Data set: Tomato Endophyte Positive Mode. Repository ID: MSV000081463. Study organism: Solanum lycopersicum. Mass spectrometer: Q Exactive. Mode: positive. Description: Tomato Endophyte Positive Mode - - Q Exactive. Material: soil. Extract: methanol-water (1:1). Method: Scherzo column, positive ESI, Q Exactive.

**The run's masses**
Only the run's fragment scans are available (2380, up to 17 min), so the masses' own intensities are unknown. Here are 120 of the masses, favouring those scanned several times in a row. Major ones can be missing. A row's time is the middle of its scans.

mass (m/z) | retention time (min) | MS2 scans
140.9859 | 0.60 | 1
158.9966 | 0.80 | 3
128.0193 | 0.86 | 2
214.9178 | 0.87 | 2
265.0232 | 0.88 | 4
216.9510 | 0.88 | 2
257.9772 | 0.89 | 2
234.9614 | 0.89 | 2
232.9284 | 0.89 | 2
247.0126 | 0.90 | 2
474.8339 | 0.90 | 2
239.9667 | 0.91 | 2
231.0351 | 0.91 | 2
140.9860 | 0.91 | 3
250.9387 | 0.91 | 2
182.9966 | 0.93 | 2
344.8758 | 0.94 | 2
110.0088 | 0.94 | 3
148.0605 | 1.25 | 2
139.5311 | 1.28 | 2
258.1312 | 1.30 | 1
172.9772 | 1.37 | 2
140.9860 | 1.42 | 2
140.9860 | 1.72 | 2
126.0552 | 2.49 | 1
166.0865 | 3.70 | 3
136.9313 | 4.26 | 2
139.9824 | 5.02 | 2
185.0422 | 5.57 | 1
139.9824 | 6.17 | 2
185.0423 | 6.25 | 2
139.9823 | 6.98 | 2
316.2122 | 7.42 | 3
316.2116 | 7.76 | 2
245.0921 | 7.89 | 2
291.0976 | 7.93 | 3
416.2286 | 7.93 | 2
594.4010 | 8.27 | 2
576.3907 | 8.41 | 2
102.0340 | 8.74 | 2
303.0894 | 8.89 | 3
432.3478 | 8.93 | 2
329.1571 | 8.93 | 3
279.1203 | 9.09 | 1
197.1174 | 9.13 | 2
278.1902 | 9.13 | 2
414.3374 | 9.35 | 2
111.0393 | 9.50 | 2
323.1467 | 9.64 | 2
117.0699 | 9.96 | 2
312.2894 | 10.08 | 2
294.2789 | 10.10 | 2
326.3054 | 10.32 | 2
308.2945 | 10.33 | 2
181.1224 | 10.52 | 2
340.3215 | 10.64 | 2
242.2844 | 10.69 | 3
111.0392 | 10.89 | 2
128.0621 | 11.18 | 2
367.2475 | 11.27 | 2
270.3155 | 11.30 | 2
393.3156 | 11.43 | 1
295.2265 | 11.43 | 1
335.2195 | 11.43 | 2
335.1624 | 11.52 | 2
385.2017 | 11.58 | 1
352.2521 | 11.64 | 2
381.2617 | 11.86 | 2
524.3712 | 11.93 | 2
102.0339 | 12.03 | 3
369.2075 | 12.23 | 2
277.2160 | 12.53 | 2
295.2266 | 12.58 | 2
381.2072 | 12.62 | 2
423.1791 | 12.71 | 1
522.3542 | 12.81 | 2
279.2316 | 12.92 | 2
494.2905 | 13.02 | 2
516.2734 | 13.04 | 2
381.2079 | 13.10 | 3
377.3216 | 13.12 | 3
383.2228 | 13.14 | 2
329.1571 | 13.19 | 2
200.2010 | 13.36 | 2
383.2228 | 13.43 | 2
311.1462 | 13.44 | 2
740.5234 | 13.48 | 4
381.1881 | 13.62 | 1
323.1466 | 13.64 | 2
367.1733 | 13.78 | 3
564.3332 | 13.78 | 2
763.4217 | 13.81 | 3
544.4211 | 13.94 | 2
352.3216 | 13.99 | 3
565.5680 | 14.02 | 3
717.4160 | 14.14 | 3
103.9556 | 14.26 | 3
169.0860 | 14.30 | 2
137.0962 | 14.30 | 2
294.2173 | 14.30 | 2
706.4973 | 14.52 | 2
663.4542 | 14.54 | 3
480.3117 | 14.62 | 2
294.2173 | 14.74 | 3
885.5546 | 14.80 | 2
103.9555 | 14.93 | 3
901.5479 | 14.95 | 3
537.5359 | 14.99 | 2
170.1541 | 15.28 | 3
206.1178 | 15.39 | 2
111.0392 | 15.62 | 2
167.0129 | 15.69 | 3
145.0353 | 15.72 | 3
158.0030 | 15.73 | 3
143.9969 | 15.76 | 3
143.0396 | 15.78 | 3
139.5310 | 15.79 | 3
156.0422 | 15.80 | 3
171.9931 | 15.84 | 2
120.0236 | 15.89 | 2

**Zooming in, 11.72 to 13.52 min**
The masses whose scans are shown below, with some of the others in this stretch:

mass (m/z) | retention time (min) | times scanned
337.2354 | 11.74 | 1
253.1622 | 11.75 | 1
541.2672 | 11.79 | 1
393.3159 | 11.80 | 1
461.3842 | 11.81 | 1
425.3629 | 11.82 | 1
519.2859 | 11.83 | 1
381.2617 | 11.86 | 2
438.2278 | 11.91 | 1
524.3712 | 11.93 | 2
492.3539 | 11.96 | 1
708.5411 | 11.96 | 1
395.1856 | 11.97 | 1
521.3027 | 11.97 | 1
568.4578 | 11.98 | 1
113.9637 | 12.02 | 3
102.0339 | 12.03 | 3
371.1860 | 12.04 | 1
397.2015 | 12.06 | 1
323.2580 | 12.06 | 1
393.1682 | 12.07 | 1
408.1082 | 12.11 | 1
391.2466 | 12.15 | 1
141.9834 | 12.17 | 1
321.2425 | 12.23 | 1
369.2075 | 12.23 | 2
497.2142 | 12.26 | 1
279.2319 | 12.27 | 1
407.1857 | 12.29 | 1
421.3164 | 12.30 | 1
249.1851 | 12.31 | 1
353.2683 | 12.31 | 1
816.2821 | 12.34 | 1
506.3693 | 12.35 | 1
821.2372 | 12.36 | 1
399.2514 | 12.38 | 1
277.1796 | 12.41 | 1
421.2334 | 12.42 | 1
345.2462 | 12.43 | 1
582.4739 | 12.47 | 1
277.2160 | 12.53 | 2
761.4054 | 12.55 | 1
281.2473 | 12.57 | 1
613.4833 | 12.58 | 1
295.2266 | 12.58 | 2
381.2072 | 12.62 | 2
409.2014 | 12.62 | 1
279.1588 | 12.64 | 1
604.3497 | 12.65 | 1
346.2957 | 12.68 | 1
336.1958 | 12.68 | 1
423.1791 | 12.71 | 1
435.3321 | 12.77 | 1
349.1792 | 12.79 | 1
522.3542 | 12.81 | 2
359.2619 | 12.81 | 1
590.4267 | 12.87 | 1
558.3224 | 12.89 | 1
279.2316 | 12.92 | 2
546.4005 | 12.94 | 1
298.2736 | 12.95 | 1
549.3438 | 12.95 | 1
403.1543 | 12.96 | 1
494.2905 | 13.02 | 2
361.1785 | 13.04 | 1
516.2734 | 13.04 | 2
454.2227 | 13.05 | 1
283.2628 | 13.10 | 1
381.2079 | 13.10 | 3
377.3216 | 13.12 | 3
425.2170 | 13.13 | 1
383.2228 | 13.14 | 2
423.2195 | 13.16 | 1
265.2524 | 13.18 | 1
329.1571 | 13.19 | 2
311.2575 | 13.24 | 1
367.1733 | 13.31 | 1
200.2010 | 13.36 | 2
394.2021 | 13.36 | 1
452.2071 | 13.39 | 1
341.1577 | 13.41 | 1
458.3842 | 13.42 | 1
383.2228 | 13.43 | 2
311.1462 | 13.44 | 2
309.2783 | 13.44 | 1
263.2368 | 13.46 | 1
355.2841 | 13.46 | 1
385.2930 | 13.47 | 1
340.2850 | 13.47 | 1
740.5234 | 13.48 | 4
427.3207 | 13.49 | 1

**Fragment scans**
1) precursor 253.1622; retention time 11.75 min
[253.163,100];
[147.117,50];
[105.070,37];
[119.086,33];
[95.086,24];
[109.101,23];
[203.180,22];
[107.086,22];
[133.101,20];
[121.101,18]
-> Tentative composition C15H25OS+.
Peak assignments: m/z 95.086 C7H11+ loss of C8H14OS | m/z 105.070 C8H9+ loss of C7H16OS | m/z 107.086 C8H11+ loss of C7H14OS | m/z 109.101 C8H13+ loss of C7H12OS | m/z 119.086 C9H11+ loss of C6H14OS | m/z 121.101 C9H13+ loss of C6H12OS | m/z 133.101 C10H13+ loss of C5H12OS | m/z 147.117 C11H15+ loss of C4H10OS | m/z 203.180 C15H23+ loss of H2OS | m/z 253.163 C15H25OS+ (precursor)

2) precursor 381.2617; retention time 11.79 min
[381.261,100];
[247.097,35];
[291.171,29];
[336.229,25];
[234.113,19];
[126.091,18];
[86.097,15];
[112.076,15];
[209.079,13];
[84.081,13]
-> Small ions: 86.097 C5H12N+, 84.081 C5H10N+.

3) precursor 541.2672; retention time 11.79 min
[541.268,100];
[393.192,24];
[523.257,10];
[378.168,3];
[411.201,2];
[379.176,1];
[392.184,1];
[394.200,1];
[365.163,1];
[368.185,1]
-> Likely formula C31H38N2O5 ([M+Na]+, ion C31H38N2NaO5+). Another ion of the same compound would help confirm this.
Peak assignments: m/z 378.168 C21H25NNaO4+ loss of C10H13NO | m/z 393.192 C22H28NNaO4+• | m/z 523.257 C31H36N2NaO4+ loss of H2O | m/z 541.268 C31H38N2NaO5+ (precursor)

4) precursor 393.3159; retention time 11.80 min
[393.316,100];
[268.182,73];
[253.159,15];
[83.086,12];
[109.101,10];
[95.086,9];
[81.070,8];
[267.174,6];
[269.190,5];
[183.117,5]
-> [M+H]+ of C28H40O; best candidate, uncertain: Ergosta-4,6,8(14),22-tetraen-3-one, CC(C)C(C)C=CC(C)C1CCC2=C3C=CC4=CC(=O)CCC4(C)C3CCC21C.
Ranked candidates for C28H40O [M+H]+: 0.64 Ergosta-4,6,8(14),22-tetraen-3-one, CC(C)C(C)C=CC(C)C1CCC2=C3C=CC4=CC(=O)CCC4(C)C3CCC21C | 0.36 other
Peak assignments: m/z 81.070 C6H9+ | m/z 83.086 C6H11+ | m/z 95.086 C7H11+ | m/z 109.101 C8H13+ | m/z 183.117 C14H15+ | m/z 253.159 C18H21O+ loss of C10H20 | m/z 267.174 C19H23O+ loss of C9H18 | m/z 268.182 C19H24O+• | m/z 269.190 C19H25O+ loss of C9H16 | m/z 393.316 C28H41O+ (precursor)

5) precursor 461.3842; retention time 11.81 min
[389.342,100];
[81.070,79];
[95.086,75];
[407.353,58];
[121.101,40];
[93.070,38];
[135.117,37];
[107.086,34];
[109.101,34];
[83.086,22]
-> Likely formula C26H52O6 ([M+H]+, ion C26H53O6+).
Ranked candidates for C26H52O6 [M+H]+: 0.11 2,16,17,21-tetrahydroxyhexacosanoic acid, CCCCCC(O)CCCC(O)C(O)CCCCCCCCCCCCCC(O)C(=O)O | 0.03 [1,2,2,3,3-pentakis(hydroxymethyl)cycloicosyl]methanol, OCC1(CO)CCCCCCCCCCCCCCCCCC(CO)(CO)C1(CO)CO | 0.86 other
Peak assignments: m/z 81.070 C6H9+ | m/z 83.086 C6H11+ | m/z 93.070 C7H9+ | m/z 95.086 C7H11+ | m/z 107.086 C8H11+ | m/z 109.101 C8H13+ | m/z 121.101 C9H13+ | m/z 135.117 C10H15+ | m/z 389.342 C26H45O2+ | m/z 407.353 C26H47O3+ loss of 3 H2O

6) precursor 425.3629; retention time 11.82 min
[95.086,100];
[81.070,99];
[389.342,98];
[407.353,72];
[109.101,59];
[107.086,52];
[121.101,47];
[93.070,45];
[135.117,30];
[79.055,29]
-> Comes out with scan 5, and together they fit one molecule, C26H52O6, as [M+H]+ there and [M+H-2H2O]+ here. So this ion is probably C26H49O4+.
Peak assignments: m/z 79.055 C6H7+ | m/z 81.070 C6H9+ | m/z 93.070 C7H9+ | m/z 95.086 C7H11+ | m/z 107.086 C8H11+ | m/z 109.101 C8H13+ | m/z 121.101 C9H13+ | m/z 135.117 C10H15+ | m/z 389.342 C26H45O2+ loss of 2 H2O | m/z 407.353 C26H47O3+ loss of H2O

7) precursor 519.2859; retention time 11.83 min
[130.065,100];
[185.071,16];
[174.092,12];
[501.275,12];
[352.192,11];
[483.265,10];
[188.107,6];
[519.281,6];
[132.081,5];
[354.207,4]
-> Elutes with scan 3, and the two masses fit one molecule, C31H38N2O5, as [M+Na]+ there and [M+H]+ here. That would make the ion C31H39N2O5+.
Peak assignments: m/z 130.065 C9H8N+ | m/z 132.081 C9H10N+ | m/z 174.092 C11H12NO+ | m/z 185.071 C11H9N2O+ | m/z 188.107 C12H14NO+ | m/z 352.192 C22H26NO3+ loss of C9H13NO2 | m/z 354.207 C22H28NO3+ loss of C9H11NO2 | m/z 483.265 C31H35N2O3+ loss of 2 H2O | m/z 501.275 C31H37N2O4+ loss of H2O | m/z 519.281 C31H39N2O5+ (precursor)

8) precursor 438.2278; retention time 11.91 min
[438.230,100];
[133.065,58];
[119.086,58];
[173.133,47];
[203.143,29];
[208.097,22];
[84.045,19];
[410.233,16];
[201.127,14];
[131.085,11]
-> Tentative composition C26H32NO5+.
Peak assignments: m/z 84.045 C4H6NO+ | m/z 119.086 C9H11+ | m/z 131.085 C10H11+ | m/z 133.065 C9H9O+ | m/z 173.133 C13H17+ | m/z 201.127 C14H17O+ | m/z 203.143 C14H19O+ | m/z 208.097 C11H14NO3+ | m/z 410.233 C25H32NO4+ loss of CO | m/z 438.230 C26H32NO5+ (precursor)

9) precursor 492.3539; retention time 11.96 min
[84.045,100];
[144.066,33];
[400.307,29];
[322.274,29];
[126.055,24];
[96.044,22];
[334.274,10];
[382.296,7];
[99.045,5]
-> Likely formula C25H49NO8 ([M+H]+, ion C25H50NO8+).
Ranked candidates for C25H49NO8 [M+H]+: 0.17 CCCCCCCCCCCCCCCC(=O)NC1C(OCC(O)CO)OC(CO)C(O)C1O (in silico) | 0.83 other
Peak assignments: m/z 84.045 C4H6NO+ | m/z 96.044 C5H6NO+ | m/z 99.045 C5H7O2+ | m/z 126.055 C6H8NO2+ | m/z 144.066 C6H10NO3+ | m/z 382.296 C22H40NO4+ | m/z 400.307 C22H42NO5+ loss of C3H8O3

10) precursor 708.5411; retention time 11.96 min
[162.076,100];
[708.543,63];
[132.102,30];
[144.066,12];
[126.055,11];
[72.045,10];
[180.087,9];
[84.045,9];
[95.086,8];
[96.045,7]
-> [M+H]+ of C41H73NO8; probably Bacteriohopanetetrol carbapseudopentose ether, CC(CCC(O)C(O)C(O)COC1C(N)C(O)C(O)C1(O)CO)C1CCC2(C)C1CCC1(C)C2CCC2C3(C)CCCC(C)(C)C3CCC21C or a near isomer. Likely class: Prenol lipids.
Ranked candidates for C41H73NO8 [M+H]+: 0.37 Bacteriohopanetetrol carbapseudopentose ether, CC(CCC(O)C(O)C(O)COC1C(N)C(O)C(O)C1(O)CO)C1CCC2(C)C1CCC1(C)C2CCC2C3(C)CCCC(C)(C)C3CCC21C | 0.05 Bacteriohopanetetrol glucosamine, CC(CCC(O)C(O)C(O)COC1OC(CO)C(O)C(O)C1N)C1CCC2(C)C1CCC1(C)C2CCC2C3(C)CCCC(C)(C)C3CCC21C | 0.03 CC(CCC(O)C(O)C(O)COC1OC(CN)C(O)C(O)C1O)C1CCC2(C)C1CCC1(C)C2CCC2C3(C)CCCC(C)(C)C3CCC21C | 0.55 other
Peak assignments: m/z 72.045 C3H6NO+ | m/z 84.045 C4H6NO+ | m/z 95.086 C7H11+ | m/z 96.045 C5H6NO+ | m/z 126.055 C6H8NO2+ | m/z 132.102 C6H14NO2+ | m/z 144.066 C6H10NO3+ | m/z 162.076 C6H12NO4+ | m/z 180.087 C6H14NO5+ | m/z 708.543 C41H74NO8+ (precursor)

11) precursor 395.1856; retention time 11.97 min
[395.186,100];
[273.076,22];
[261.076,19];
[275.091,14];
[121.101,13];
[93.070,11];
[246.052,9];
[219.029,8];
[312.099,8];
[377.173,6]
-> Level 4: C24H27O5+.
Peak assignments: m/z 93.070 C7H9+ | m/z 121.101 C9H13+ | m/z 219.029 C11H7O5+ loss of C13H20 | m/z 246.052 C13H10O5+• | m/z 261.076 C14H13O5+ loss of C10H14 | m/z 273.076 C15H13O5+ loss of C9H14 | m/z 275.091 C15H15O5+ loss of C9H12 | m/z 312.099 C18H16O5+• | m/z 377.173 C24H25O4+ loss of H2O | m/z 395.186 C24H27O5+ (precursor)

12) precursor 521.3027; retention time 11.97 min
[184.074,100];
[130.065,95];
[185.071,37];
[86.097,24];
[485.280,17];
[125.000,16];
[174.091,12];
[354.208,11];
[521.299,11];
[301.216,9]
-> Mass differences fit 2 H2O to 485.280. Small ions: 130.065 C9H8N+, 86.097 C5H12N+. Candidate ion formulas, none certain: C31H41N2O5+ 0.16.

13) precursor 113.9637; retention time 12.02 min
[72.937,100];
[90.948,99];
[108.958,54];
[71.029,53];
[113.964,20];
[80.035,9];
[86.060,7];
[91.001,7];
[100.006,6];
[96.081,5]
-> Probably not a sample metabolite as such: iron adduct ion, FeC2H4NO+.

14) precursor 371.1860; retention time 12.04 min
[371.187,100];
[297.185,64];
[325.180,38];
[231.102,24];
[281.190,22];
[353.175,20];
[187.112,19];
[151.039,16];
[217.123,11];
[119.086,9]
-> Tentative composition C22H27O5+.
Peak assignments: m/z 119.086 C9H11+ | m/z 151.039 C8H7O3+ | m/z 187.112 C13H15O+ loss of C9H12O4 | m/z 217.123 C14H17O2+ loss of C8H10O3 | m/z 231.102 C14H15O3+ loss of C8H12O2 | m/z 281.190 C20H25O+ loss of C2H2O4 | m/z 297.185 C20H25O2+ loss of C2H2O3 | m/z 325.180 C21H25O3+ loss of CH2O2 | m/z 353.175 C22H25O4+ loss of H2O | m/z 371.187 C22H27O5+ (precursor)

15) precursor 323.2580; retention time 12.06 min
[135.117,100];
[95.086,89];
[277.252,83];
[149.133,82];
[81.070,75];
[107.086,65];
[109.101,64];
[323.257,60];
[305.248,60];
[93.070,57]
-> Likely formula C20H34O3 ([M+H]+, ion C20H35O3+). Likely class: Prenol lipids.
Ranked candidates for C20H34O3 [M+H]+: 0.12 Imbricatolic Acid, C=C1CCC2C(C)(C(=O)O)CCCC2(C)C1CCC(C)CCO | 0.88 other
Peak assignments: m/z 81.070 C6H9+ | m/z 93.070 C7H9+ | m/z 95.086 C7H11+ | m/z 107.086 C8H11+ | m/z 109.101 C8H13+ | m/z 135.117 C10H15+ loss of C10H20O3 | m/z 149.133 C11H17+ loss of C9H18O3 | m/z 277.252 C19H33O+ loss of CH2O2 | m/z 305.248 C20H33O2+ loss of H2O | m/z 323.257 C20H35O3+ (precursor)

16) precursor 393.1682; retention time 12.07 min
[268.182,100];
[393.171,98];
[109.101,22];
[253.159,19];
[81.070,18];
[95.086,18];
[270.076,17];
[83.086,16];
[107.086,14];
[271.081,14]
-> Small ions: 109.101 C8H13+, 107.086 C8H11+, 95.086 C7H11+, 83.086 C6H11+, 81.070 C6H9+. Candidate ion formulas, none certain: C24H25O5+ 0.17.

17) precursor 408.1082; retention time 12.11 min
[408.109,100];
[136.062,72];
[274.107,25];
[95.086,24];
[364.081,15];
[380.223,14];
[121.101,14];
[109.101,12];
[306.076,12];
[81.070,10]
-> Small ions: 121.101 C9H13+, 109.101 C8H13+, 95.086 C7H11+, 81.070 C6H9+.

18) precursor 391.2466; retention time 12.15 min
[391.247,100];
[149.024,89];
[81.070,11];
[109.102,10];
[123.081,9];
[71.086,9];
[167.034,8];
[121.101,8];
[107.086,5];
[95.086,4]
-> Likely formula C21H36O5 ([M+Na]+, ion C21H36NaO5+).
Peak assignments: m/z 71.086 C5H11+ | m/z 81.070 C6H9+ | m/z 95.086 C7H11+ | m/z 107.086 C8H11+ | m/z 109.102 C8H13+ | m/z 121.101 C9H13+ | m/z 123.081 C8H11O+ | m/z 149.024 C8H5O3+ | m/z 167.034 C8H7O4+ | m/z 391.247 C21H36NaO5+ (precursor)

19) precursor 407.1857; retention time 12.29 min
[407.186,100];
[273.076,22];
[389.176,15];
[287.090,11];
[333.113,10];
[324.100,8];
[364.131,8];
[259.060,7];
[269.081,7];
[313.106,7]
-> Composition C25H27O5+; not identified further.
Peak assignments: m/z 259.060 C14H11O5+ loss of C11H16 | m/z 269.081 C16H13O4+ loss of C9H14O | m/z 273.076 C15H13O5+ loss of C10H14 | m/z 287.090 C16H15O5+ loss of C9H12 | m/z 313.106 C18H17O5+ loss of C7H10 | m/z 324.100 C19H16O5+• | m/z 333.113 C21H17O4+ loss of C4H10O | m/z 364.131 C22H20O5+• | m/z 389.176 C25H25O4+ loss of H2O | m/z 407.186 C25H27O5+ (precursor)

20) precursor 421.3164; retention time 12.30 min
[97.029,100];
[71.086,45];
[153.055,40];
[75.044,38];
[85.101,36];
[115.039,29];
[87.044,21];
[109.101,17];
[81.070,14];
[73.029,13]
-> Likely formula C22H44O7 ([M+H]+, ion C22H45O7+).
Ranked candidates for C22H44O7 [M+H]+: 0.14 CCCCCCCCCCCCCCOCC(O)COC1C(O)C(O)C(O)C1O (in silico) | 0.86 other
Peak assignments: m/z 71.086 C5H11+ | m/z 73.029 C3H5O2+ | m/z 75.044 C3H7O2+ | m/z 81.070 C6H9+ | m/z 85.101 C6H13+ | m/z 87.044 C4H7O2+ | m/z 97.029 C5H5O2+ | m/z 109.101 C8H13+ | m/z 115.039 C5H7O3+ | m/z 153.055 C8H9O3+

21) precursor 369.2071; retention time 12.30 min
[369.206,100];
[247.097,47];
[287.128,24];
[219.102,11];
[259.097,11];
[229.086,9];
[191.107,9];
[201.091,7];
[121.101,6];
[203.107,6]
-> Tentative composition C23H29O4+.
Peak assignments: m/z 121.101 C9H13+ | m/z 191.107 C12H15O2+ loss of C11H14O2 | m/z 201.091 C13H13O2+ loss of C10H16O2 | m/z 203.107 C13H15O2+ loss of C10H14O2 | m/z 219.102 C13H15O3+ loss of C10H14O | m/z 229.086 C14H13O3+ loss of C9H16O | m/z 247.097 C14H15O4+ loss of C9H14 | m/z 259.097 C15H15O4+ loss of C8H14 | m/z 287.128 C17H19O4+ loss of C6H10 | m/z 369.206 C23H29O4+ (precursor)

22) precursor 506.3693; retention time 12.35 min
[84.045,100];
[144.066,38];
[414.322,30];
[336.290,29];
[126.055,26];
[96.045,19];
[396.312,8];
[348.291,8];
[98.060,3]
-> Likely formula C26H51NO8 ([M+H]+, ion C26H52NO8+).
Peak assignments: m/z 84.045 C4H6NO+ | m/z 96.045 C5H6NO+ | m/z 126.055 C6H8NO2+ | m/z 144.066 C6H10NO3+ | m/z 396.312 C23H42NO4+ | m/z 414.322 C23H44NO5+ loss of C3H8O3

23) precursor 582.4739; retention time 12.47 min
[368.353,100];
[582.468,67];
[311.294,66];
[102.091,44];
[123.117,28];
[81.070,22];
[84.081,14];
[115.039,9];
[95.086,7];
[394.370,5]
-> Candidate ion formulas, none certain: C34H64NO6+ 0.84. Assuming C34H64NO6+: fragment formulas: 394.370 C25H48NO2+, 368.353 C23H46NO2+, 311.294 C20H39O2+, 123.117 C9H15+, 115.039 C5H7O3+, 95.086 C7H11+, 81.070 C6H9+.

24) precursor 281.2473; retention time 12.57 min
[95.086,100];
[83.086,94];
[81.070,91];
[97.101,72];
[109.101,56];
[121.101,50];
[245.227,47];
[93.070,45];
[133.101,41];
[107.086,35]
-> Composition C18H33O2+; not identified further.
Peak assignments: m/z 81.070 C6H9+ | m/z 83.086 C6H11+ loss of C12H22O2 | m/z 93.070 C7H9+ loss of C11H24O2 | m/z 95.086 C7H11+ loss of C11H22O2 | m/z 97.101 C7H13+ loss of C11H20O2 | m/z 107.086 C8H11+ loss of C10H22O2 | m/z 109.101 C8H13+ loss of C10H20O2 | m/z 121.101 C9H13+ loss of C9H20O2 | m/z 133.101 C10H13+ | m/z 245.227 C18H29+ loss of 2 H2O

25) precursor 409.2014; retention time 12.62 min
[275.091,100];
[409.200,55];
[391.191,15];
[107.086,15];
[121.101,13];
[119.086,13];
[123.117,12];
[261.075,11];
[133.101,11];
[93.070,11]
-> Composition C25H29O5+; not identified further.
Peak assignments: m/z 93.070 C7H9+ | m/z 107.086 C8H11+ | m/z 119.086 C9H11+ | m/z 121.101 C9H13+ | m/z 123.117 C9H15+ | m/z 133.101 C10H13+ | m/z 261.075 C14H13O5+ loss of C11H16 | m/z 275.091 C15H15O5+ loss of C10H14 | m/z 391.191 C25H27O4+ loss of H2O | m/z 409.200 C25H29O5+ (precursor)

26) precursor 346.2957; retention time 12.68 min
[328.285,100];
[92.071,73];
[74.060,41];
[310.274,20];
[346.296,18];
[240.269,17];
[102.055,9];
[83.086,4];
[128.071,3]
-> Likely formula C19H39NO4 ([M+H]+, ion C19H40NO4+).
Ranked candidates for C19H39NO4 [M+H]+: 0.16 CCCCCCCCCCCCCCC(O)C(=O)NC(CO)CO (in silico) | 0.84 other
Peak assignments: m/z 74.060 C3H8NO+ | m/z 92.071 C3H10NO2+ | m/z 102.055 C4H8NO2+ | m/z 240.269 C16H34N+ loss of C3H6O4 | m/z 310.274 C19H36NO2+ loss of 2 H2O | m/z 328.285 C19H38NO3+ loss of H2O | m/z 346.296 C19H40NO4+ (precursor)

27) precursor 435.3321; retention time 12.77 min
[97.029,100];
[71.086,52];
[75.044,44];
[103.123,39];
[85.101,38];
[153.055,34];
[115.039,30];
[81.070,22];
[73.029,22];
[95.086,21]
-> Small ions: 153.055 C8H9O3+, 115.039 C5H7O3+, 103.123 C5H15N2+, 95.086 C7H11+, 85.101 C6H13+, 81.070 C6H9+, 75.044 C3H7O2+, 73.029 C3H5O2+, 71.086 C5H11+. Candidate ion formulas, none certain: C24H43N4O3+ 0.08.

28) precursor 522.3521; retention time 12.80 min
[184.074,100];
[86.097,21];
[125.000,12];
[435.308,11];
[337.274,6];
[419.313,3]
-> Composition C26H53NO7P+; not identified further.
Peak assignments: m/z 86.097 C5H12N+ | m/z 125.000 C2H6O4P+ | m/z 184.074 C5H15NO4P+ | m/z 337.274 C21H37O3+

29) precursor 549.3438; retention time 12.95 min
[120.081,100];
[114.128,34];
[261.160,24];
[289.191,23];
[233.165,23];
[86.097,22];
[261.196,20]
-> Tentative composition C32H45N4O4+.
Peak assignments: m/z 86.097 C5H12N+ | m/z 114.128 C7H16N+ | m/z 120.081 C8H10N+ | m/z 233.165 C14H21N2O+ | m/z 261.160 C15H21N2O2+ | m/z 261.196 C16H25N2O+ | m/z 289.191 C17H25N2O2+

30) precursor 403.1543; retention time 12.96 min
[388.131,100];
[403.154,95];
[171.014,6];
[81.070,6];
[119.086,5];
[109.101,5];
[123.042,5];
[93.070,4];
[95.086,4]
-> Tentative composition C25H23O5+.
Peak assignments: m/z 81.070 C6H9+ | m/z 93.070 C7H9+ | m/z 95.086 C7H11+ | m/z 109.101 C8H13+ | m/z 119.086 C9H11+ | m/z 388.131 C24H20O5+• | m/z 403.154 C25H23O5+ (precursor)

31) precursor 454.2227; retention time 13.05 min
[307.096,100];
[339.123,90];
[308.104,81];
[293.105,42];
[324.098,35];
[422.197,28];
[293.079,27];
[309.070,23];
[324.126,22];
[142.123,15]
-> Tentative composition C26H32NO6+.
Peak assignments: m/z 142.123 C8H16NO+ | m/z 293.105 C18H15NO3+• | m/z 307.096 C19H15O4+ loss of C7H17NO2 | m/z 308.104 C19H16O4+• | m/z 324.098 C19H16O5+• | m/z 339.123 C20H19O5+ loss of C6H13NO | m/z 422.197 C25H28NO5+ loss of CH4O

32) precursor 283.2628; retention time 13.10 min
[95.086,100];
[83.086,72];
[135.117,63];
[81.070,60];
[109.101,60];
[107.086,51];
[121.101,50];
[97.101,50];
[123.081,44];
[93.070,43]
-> Composition C18H35O2+; not identified further.
Peak assignments: m/z 81.070 C6H9+ | m/z 83.086 C6H11+ | m/z 93.070 C7H9+ | m/z 95.086 C7H11+ loss of C11H24O2 | m/z 97.101 C7H13+ loss of C11H22O2 | m/z 107.086 C8H11+ | m/z 109.101 C8H13+ loss of C10H22O2 | m/z 121.101 C9H13+ | m/z 123.081 C8H11O+ | m/z 135.117 C10H15+

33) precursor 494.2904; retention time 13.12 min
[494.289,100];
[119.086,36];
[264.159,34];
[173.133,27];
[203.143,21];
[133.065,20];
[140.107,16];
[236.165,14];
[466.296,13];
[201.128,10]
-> Composition C30H40NO5+; not identified further.
Peak assignments: m/z 119.086 C9H11+ | m/z 133.065 C9H9O+ | m/z 140.107 C8H14NO+ | m/z 173.133 C13H17+ | m/z 201.128 C14H17O+ | m/z 203.143 C14H19O+ | m/z 236.165 C14H22NO2+ | m/z 264.159 C15H22NO3+ | m/z 466.296 C29H40NO4+ loss of CO | m/z 494.289 C30H40NO5+ (precursor)

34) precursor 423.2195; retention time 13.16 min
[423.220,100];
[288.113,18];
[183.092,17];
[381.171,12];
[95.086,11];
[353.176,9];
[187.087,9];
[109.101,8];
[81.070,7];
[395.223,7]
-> Mass differences fit CO to 395.223. Small ions: 109.101 C8H13+, 95.086 C7H11+, 81.070 C6H9+.

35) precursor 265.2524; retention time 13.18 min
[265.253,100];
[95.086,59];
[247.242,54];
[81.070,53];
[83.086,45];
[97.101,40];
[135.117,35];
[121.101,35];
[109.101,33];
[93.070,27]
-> Composition C18H33O+; not identified further.
Peak assignments: m/z 81.070 C6H9+ loss of C12H24O | m/z 83.086 C6H11+ loss of C12H22O | m/z 93.070 C7H9+ loss of C11H24O | m/z 95.086 C7H11+ loss of C11H22O | m/z 97.101 C7H13+ loss of C11H20O | m/z 109.101 C8H13+ loss of C10H20O | m/z 121.101 C9H13+ loss of C9H20O | m/z 135.117 C10H15+ loss of C8H18O | m/z 247.242 C18H31+ loss of H2O | m/z 265.253 C18H33O+ (precursor)

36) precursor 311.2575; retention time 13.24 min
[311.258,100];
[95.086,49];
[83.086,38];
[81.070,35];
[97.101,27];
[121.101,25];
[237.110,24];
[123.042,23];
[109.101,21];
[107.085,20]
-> Composition C19H35O3+; not identified further.
Peak assignments: m/z 81.070 C6H9+ | m/z 83.086 C6H11+ | m/z 95.086 C7H11+ | m/z 97.101 C7H13+ | m/z 107.085 C8H11+ | m/z 109.101 C8H13+ | m/z 121.101 C9H13+ loss of C10H22O3 | m/z 311.258 C19H35O3+ (precursor)

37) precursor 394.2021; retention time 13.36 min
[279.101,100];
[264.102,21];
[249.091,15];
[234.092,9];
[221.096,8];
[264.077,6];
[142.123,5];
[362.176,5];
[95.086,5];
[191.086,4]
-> Candidate ion formulas, none certain: C24H28NO4+ 0.84. If right, neutral C24H27NO4, [M+H]+. Assuming C24H28NO4+: fragments: 362.176 C23H24NO3+, 279.101 C18H15O3+, 264.102 C17H14NO2+, 249.091 C17H13O2+, 234.092 C16H12NO+, 221.096 C16H13O+, 142.123 C8H16NO+, 95.086 C7H11+.

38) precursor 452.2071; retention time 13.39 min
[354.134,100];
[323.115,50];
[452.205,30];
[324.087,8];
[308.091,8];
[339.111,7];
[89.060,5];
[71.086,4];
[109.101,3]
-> Candidate ion formulas, none certain: C26H30NO6+ 0.86. If right, neutral C26H29NO6, [M+H]+. Assuming C26H30NO6+: assigned product ions: 354.134 C20H20NO5+, 324.087 C18H14NO5+, 308.091 C18H14NO4+.

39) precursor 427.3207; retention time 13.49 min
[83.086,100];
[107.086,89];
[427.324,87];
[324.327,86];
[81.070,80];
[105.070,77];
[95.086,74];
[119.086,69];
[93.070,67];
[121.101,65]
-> Small ions: 121.101 C9H13+, 119.086 C9H11+, 107.086 C8H11+, 105.070 C8H9+, 95.086 C7H11+, 93.070 C7H9+, 83.086 C6H11+, 81.070 C6H9+.

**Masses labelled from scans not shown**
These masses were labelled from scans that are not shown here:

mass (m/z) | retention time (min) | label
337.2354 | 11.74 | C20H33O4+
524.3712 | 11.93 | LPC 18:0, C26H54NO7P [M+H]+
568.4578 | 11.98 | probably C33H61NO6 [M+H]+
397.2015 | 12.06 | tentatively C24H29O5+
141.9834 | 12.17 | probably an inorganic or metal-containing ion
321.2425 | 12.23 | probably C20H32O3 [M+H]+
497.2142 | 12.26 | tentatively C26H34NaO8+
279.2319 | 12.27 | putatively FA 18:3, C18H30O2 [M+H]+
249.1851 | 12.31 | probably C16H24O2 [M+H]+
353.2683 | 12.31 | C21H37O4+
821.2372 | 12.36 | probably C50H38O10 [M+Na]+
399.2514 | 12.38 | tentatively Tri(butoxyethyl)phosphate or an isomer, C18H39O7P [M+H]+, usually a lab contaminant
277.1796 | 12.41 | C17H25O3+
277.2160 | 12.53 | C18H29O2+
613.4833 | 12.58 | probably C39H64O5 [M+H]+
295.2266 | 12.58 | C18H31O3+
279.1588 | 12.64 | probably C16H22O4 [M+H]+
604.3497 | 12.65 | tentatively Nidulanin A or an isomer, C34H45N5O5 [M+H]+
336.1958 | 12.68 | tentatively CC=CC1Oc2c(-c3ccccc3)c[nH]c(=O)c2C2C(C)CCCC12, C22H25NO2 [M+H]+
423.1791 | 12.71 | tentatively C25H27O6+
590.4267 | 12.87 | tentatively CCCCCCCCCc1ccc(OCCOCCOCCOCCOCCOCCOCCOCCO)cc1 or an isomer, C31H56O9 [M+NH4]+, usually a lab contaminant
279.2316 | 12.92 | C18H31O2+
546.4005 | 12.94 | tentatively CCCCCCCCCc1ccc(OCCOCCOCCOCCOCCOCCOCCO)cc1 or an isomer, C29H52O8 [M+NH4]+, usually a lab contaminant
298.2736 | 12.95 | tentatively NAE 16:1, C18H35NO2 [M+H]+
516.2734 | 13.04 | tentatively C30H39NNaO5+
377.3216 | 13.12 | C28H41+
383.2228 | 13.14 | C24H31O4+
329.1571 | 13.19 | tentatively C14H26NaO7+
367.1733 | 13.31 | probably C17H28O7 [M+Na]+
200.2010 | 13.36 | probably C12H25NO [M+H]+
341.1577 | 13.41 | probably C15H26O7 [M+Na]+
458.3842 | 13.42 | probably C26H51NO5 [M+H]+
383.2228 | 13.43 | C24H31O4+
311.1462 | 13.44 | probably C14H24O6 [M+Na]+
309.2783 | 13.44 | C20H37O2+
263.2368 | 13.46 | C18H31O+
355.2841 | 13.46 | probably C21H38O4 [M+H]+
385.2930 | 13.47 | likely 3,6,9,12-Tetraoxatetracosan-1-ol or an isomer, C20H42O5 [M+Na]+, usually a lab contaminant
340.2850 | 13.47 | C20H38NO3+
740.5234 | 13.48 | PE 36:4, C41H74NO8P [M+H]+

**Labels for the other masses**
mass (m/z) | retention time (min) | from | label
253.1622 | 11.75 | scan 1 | tentatively C15H25OS+
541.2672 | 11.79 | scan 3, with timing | probably [M+Na]+ of the molecule that gives 519.2859 (C31H38N2O5)
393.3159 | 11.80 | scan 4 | tentatively Ergosta-4,6,8(14),22-tetraen-3-one, C28H40O [M+H]+
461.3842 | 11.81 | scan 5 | probably C26H52O6 [M+H]+
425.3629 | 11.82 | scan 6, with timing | probably [M+H-2H2O]+ of the molecule that gives 461.3842 (C26H52O6)
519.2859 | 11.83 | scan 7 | probably C31H38N2O5 [M+H]+
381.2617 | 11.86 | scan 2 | not assigned
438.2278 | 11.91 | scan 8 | tentatively C26H32NO5+
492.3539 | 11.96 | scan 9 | probably C25H49NO8 [M+H]+
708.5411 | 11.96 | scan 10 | likely Bacteriohopanetetrol carbapseudopentose ether or an isomer, C41H73NO8 [M+H]+
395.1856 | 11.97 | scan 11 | C24H27O5+
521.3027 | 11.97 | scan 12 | not assigned
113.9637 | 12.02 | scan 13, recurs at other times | probably an iron adduct ion (perhaps background, or a peak's tail)
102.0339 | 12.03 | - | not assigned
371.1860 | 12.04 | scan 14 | tentatively C22H27O5+
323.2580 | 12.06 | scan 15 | probably C20H34O3 [M+H]+
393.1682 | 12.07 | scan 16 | not assigned
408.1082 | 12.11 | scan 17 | not assigned
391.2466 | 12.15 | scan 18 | probably C21H36O5 [M+Na]+
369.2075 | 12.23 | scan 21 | tentatively C23H29O4+
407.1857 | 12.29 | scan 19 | C25H27O5+
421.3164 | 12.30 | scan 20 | probably C22H44O7 [M+H]+
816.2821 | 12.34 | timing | probably [M+NH4]+ of the molecule that gives 821.2372 (C50H38O10)
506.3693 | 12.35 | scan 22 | probably C26H51NO8 [M+H]+
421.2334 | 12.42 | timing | probably [M+Na]+ of the molecule that gives 399.2514 (tentatively Tri(butoxyethyl)phosphate or an isomer), usually a lab contaminant
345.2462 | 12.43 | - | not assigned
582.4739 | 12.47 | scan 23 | not assigned
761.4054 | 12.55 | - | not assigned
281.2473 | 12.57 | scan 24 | C18H33O2+
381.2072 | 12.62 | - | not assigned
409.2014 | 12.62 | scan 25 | C25H29O5+
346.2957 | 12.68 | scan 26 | probably C19H39NO4 [M+H]+
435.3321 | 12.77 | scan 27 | not assigned
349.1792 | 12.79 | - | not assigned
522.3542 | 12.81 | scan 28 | C26H53NO7P+
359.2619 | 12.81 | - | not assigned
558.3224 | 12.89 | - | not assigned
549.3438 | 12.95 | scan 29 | tentatively C32H45N4O4+
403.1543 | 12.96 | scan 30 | tentatively C25H23O5+
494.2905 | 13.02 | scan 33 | C30H40NO5+
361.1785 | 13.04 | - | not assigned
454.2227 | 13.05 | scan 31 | tentatively C26H32NO6+
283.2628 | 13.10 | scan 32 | C18H35O2+
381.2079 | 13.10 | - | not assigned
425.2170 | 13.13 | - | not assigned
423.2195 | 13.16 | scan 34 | not assigned
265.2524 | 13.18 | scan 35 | C18H33O+
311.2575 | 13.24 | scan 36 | C19H35O3+
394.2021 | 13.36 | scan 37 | not assigned
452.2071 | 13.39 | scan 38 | not assigned
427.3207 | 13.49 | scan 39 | not assigned

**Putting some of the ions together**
- At 11.81 min, 2 masses probably come from one molecule, C26H52O6: 461.3842 [M+H]+ and 425.3629 [M+H-2H2O]+.
- At 11.83 min, 2 masses probably come from one molecule, C31H38N2O5: 519.2859 [M+H]+ and 541.2672 [M+Na]+.
- At 12.36 min, 2 masses probably come from one molecule, C50H38O10: 821.2372 [M+Na]+ and 816.2821 [M+NH4]+.
- At 12.38 min, 2 masses probably come from one molecule, tentatively Tri(butoxyethyl)phosphate or an isomer (C18H39O7P), usually a lab contaminant: 399.2514 [M+H]+ and 421.2334 [M+Na]+.